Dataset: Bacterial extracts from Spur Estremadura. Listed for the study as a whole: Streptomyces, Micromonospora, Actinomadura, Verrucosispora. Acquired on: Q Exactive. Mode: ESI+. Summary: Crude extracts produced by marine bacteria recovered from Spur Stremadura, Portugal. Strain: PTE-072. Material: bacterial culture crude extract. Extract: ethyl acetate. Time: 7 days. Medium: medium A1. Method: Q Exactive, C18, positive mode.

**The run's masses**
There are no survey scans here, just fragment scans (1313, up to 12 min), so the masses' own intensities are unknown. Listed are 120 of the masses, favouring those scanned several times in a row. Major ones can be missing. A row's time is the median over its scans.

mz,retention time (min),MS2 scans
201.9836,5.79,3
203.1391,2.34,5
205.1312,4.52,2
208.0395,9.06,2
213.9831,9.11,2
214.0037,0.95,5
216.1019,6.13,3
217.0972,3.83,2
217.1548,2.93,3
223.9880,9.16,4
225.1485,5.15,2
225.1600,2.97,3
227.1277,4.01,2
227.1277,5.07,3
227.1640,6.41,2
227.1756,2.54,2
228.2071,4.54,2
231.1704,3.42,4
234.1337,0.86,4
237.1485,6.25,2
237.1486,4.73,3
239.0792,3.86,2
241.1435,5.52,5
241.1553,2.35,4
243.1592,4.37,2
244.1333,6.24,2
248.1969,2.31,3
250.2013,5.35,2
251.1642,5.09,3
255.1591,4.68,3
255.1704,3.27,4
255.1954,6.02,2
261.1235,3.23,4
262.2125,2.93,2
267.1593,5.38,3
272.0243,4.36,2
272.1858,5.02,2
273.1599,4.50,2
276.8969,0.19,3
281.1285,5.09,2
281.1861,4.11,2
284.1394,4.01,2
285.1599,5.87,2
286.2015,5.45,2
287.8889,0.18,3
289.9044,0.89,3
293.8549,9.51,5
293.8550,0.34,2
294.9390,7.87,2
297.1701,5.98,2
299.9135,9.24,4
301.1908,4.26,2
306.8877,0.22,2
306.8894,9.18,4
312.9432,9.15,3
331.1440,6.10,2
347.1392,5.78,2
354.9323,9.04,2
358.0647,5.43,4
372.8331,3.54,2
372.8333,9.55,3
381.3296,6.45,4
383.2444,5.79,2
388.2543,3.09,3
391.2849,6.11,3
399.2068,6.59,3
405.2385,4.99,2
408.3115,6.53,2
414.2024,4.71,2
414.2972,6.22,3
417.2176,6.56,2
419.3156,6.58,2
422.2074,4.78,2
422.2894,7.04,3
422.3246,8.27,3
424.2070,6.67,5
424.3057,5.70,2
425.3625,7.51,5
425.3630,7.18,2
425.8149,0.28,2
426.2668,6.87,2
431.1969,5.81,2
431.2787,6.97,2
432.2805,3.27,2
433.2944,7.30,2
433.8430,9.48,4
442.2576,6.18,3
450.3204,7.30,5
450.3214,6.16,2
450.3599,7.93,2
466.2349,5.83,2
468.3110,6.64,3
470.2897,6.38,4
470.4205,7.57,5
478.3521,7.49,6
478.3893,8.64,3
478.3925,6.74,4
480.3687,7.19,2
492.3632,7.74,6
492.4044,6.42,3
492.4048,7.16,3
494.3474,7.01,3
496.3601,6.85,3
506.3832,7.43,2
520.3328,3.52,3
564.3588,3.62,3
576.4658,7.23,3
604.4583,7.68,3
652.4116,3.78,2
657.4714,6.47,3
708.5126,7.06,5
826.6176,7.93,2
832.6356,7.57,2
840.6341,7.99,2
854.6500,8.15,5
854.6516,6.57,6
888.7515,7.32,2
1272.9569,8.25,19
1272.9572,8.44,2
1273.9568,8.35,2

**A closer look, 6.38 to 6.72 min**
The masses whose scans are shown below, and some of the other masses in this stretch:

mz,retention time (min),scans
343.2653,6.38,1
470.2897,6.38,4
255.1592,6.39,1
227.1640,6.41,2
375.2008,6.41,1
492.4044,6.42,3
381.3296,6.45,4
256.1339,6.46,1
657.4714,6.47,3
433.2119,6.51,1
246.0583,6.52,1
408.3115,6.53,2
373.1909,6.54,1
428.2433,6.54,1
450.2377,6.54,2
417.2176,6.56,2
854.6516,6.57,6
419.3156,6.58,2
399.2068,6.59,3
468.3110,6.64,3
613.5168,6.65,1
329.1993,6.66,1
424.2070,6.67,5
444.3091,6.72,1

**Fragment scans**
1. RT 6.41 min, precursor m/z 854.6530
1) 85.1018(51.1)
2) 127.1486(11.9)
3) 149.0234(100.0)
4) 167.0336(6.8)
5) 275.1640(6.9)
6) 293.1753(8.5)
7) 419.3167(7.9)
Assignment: [2M+NH4]+ of C26H42O4; a weak lead is Diisononyl phthalate, CC(C)CCCCCCOC(=O)c1ccccc1C(=O)OCCCCCCC(C)C or something close to it. (p = 0.53). Class: Benzene and substituted derivatives. Another ion of the same compound would help confirm this.
Peaks:
85.1018 C6H13+
127.1486 C9H19+
149.0234 C8H5O3+
167.0336 C8H7O4+
275.1640 C17H23O3+
293.1753 C17H25O4+
419.3167 C26H43O4+

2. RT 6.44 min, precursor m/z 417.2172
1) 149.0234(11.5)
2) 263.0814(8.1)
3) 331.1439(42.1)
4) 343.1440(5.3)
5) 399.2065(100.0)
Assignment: Best ion formula, uncertain: C26H29N2O3+. (p = 0.58).
Peaks:
149.0234 C8H5O3+
263.0814 C16H11N2O2+ loss of C10H18O
331.1439 C21H19N2O2+ loss of C5H10O
343.1440 C22H19N2O2+ loss of C4H10O
399.2065 C26H27N2O2+ loss of H2O

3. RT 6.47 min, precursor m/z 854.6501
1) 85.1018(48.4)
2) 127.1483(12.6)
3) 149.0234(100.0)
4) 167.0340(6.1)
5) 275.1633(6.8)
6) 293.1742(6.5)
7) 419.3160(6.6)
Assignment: Ion C52H88NO8+, likely [2M+NH4]+ of C26H42O4; structure open. (p = 0.85). Class: Benzene and substituted derivatives. Another ion of the same compound would help confirm this.
Peaks:
85.1018 C6H13+
127.1483 C9H19+
149.0234 C8H5O3+
167.0340 C8H7O4+
293.1742 C17H25O4+
419.3160 C26H43O4+

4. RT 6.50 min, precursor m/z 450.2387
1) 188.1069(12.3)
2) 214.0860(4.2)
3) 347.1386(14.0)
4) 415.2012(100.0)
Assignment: Best ion formula, uncertain: C26H32N3O4+. Another ion of the same compound would help confirm this. (p = 0.72).
Peaks:
188.1069 C12H14NO+
214.0860 C13H12NO2+
347.1386 C21H19N2O3+ loss of C5H13NO
415.2012 C26H27N2O3+ loss of H2O + NH3

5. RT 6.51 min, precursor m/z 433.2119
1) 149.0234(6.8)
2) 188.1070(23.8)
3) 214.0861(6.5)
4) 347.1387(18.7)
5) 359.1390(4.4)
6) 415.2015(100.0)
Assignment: Best ion formula, uncertain: C26H29N2O4+. (p = 0.74).
Peaks:
149.0234 C8H5O3+
188.1070 C12H14NO+
214.0861 C13H12NO2+
347.1387 C21H19N2O3+ loss of C5H10O
359.1390 C22H19N2O3+ loss of C4H10O
415.2015 C26H27N2O3+ loss of H2O

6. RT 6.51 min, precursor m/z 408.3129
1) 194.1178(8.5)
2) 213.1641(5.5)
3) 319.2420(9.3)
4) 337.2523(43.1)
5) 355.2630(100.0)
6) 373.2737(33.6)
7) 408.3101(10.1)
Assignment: Ion C24H42NO4+, likely [M+NH4]+ of C24H38O4; structure open. (p = 0.94). Class: Steroids and steroid derivatives.
Peaks:
194.1178 C11H16NO2+
213.1641 C16H21+
319.2420 C24H31+
337.2523 C24H33O+
355.2630 C24H35O2+ loss of 2 H2O + NH3
373.2737 C24H37O3+ loss of H2O + NH3
408.3101 C24H42NO4+ (precursor)
Candidates for C24H38O4 [M+NH4]+, with the chance of each:
12alpha-hydroxy-3-oxo-5beta-cholan-24-oate, CC(CCC(=O)O)C1CCC2C3CCC4CC(=O)CCC4(C)C3CC(O)C12C, p=0.28
7alpha-hydroxy-3-oxo-5beta-cholan-24-oate, CC(CCC(=O)O)C1CCC2C3C(O)CC4CC(=O)CCC4(C)C3CCC12C, p=0.21
CC(CCC(=O)O)C1CCC2C3CC(=O)C4CC(O)CCC4(C)C3CCC12C, p=0.03
not listed, p=0.48

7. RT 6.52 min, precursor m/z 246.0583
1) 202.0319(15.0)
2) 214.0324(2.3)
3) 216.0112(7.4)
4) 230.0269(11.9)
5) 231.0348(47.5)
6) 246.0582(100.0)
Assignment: Ion C13H12NO2S+, likely [M+H]+ of C13H11NO2S; structure open. (p = 0.82).
Peaks:
202.0319 C11H8NOS+ loss of C2H4O
214.0324 C12H8NOS+ loss of CH4O
216.0112 C11H6NO2S+ loss of C2H6
230.0269 C12H8NO2S+ loss of CH4
231.0348 C12H9NO2S+•
246.0582 C13H12NO2S+ (precursor)

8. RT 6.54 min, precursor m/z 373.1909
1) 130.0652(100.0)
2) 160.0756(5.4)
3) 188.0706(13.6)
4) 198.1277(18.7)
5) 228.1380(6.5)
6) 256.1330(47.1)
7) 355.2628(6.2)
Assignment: Tentative formulas, best first: C24H25N2O2+ 0.83. The first would be C24H24N2O2 as [M+H]+. If C24H25N2O2+: assigned product ions: 256.1330 C16H18NO2+, 228.1380 C15H18NO+, 198.1277 C14H16N+, 188.0706 C11H10NO2+, 160.0756 C10H10NO+, 130.0652 C9H8N+.

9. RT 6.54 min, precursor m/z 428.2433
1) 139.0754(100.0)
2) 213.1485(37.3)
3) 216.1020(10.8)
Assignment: Composition C25H34NO5+; not identified further. (p = 0.94).
Peaks:
139.0754 C8H11O2+
213.1485 C12H21O3+
216.1020 C13H14NO2+

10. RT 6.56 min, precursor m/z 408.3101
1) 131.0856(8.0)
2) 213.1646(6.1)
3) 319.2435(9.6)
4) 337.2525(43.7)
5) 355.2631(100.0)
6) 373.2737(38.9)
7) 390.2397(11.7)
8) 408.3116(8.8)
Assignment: Ion C24H42NO4+, likely [M+NH4]+ of C24H38O4; structure open. (p = 0.94). Class: Steroids and steroid derivatives.
Peaks:
131.0856 C10H11+
213.1646 C16H21+
319.2435 C24H31+
337.2525 C24H33O+
355.2631 C24H35O2+ loss of 2 H2O + NH3
373.2737 C24H37O3+ loss of H2O + NH3
408.3116 C24H42NO4+ (precursor)
Candidates for C24H38O4 [M+NH4]+, with the chance of each:
12alpha-hydroxy-3-oxo-5beta-cholan-24-oate, CC(CCC(=O)O)C1CCC2C3CCC4CC(=O)CCC4(C)C3CC(O)C12C, p=0.28
7alpha-hydroxy-3-oxo-5beta-cholan-24-oate, CC(CCC(=O)O)C1CCC2C3C(O)CC4CC(=O)CCC4(C)C3CCC12C, p=0.21
CC(CCC(=O)O)C1CCC2C3CC(=O)C4CC(O)CCC4(C)C3CCC12C, p=0.03
not listed, p=0.48

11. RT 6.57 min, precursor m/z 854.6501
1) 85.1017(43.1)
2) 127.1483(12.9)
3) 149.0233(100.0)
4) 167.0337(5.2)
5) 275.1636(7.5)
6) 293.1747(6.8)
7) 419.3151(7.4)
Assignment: Ion C52H88NO8+, likely [2M+NH4]+ of C26H42O4; structure open. (p = 0.85). Class: Benzene and substituted derivatives. Another ion of the same compound would help confirm this.
Peaks:
85.1017 C6H13+
127.1483 C9H19+
149.0233 C8H5O3+
167.0337 C8H7O4+
275.1636 C17H23O3+
293.1747 C17H25O4+
419.3151 C26H43O4+

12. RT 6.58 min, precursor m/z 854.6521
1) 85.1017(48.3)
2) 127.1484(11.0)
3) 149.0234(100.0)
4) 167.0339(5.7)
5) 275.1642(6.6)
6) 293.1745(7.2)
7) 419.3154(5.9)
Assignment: Ion C52H88NO8+, likely [2M+NH4]+ of C26H42O4; structure open. (p = 0.81). Class: Benzene and substituted derivatives. Another ion of the same compound would help confirm this.
Peaks:
85.1017 C6H13+
127.1484 C9H19+
149.0234 C8H5O3+
167.0339 C8H7O4+
275.1642 C17H23O3+
293.1745 C17H25O4+
419.3154 C26H43O4+

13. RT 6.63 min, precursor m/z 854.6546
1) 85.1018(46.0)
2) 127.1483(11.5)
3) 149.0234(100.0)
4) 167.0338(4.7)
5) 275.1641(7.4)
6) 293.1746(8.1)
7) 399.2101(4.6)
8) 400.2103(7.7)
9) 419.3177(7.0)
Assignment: Ion C52H88NO8+, likely [2M+NH4]+ of C26H42O4; structure open. Another ion of the same compound would help confirm this. (p = 0.73).
Peaks:
85.1018 C6H13+
127.1483 C9H19+
149.0234 C8H5O3+
167.0338 C8H7O4+
275.1641 C17H23O3+
293.1746 C17H25O4+
399.2101 C31H27+
419.3177 C26H43O4+

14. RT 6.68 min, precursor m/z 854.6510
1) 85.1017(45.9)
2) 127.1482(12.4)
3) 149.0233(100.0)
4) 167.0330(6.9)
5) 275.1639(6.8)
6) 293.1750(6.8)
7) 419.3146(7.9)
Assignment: Ion C52H88NO8+, likely [2M+NH4]+ of C26H42O4; structure open. (p = 0.86). Class: Benzene and substituted derivatives. Another ion of the same compound would help confirm this.
Peaks:
85.1017 C6H13+
127.1482 C9H19+
149.0233 C8H5O3+
275.1639 C17H23O3+
293.1750 C17H25O4+
419.3146 C26H43O4+

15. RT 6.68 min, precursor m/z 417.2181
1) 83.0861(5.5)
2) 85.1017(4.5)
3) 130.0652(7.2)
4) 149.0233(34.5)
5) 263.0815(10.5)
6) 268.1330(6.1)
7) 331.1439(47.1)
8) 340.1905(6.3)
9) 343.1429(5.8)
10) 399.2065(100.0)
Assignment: Best ion formula, uncertain: C26H29N2O3+. (p = 0.58).
Peaks:
83.0861 C6H11+
85.1017 C6H13+
130.0652 C9H8N+
149.0233 C8H5O3+
263.0815 C16H11N2O2+ loss of C10H18O
268.1330 C17H18NO2+ loss of C9H11NO
331.1439 C21H19N2O2+ loss of C5H10O
340.1905 C21H26NO3+ loss of C5H3N
399.2065 C26H27N2O2+ loss of H2O

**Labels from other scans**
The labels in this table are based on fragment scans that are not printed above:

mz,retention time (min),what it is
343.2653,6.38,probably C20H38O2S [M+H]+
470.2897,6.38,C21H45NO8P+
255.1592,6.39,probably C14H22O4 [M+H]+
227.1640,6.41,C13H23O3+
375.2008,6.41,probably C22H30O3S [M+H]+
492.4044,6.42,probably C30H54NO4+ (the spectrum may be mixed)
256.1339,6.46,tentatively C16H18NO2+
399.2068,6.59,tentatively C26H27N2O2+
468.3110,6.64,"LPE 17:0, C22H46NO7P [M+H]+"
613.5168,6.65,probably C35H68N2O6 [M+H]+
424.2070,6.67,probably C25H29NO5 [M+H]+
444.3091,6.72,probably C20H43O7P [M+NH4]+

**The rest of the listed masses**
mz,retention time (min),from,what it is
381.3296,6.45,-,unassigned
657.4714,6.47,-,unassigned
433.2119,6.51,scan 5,tentatively C26H29N2O4+
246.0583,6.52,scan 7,probably C13H11NO2S [M+H]+
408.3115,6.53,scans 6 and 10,probably C24H38O4 [M+NH4]+
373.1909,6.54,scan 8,unassigned
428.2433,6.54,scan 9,C25H34NO5+
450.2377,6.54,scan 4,tentatively C26H32N3O4+
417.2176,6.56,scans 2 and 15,tentatively C26H29N2O3+
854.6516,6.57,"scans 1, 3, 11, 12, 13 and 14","tentatively Diisononyl phthalate or an isomer, C26H42O4 [2M+NH4]+, usually a lab contaminant"
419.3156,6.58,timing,"probably [M+H]+ of the molecule that gives 854.6516 (tentatively Diisononyl phthalate or an isomer), usually a lab contaminant"
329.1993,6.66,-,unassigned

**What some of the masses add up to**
- At 6.57 min, 2 masses probably come from one molecule, tentatively Diisononyl phthalate or an isomer (C26H42O4), usually a lab contaminant: 854.6516 [2M+NH4]+ and 419.3156 [M+H]+.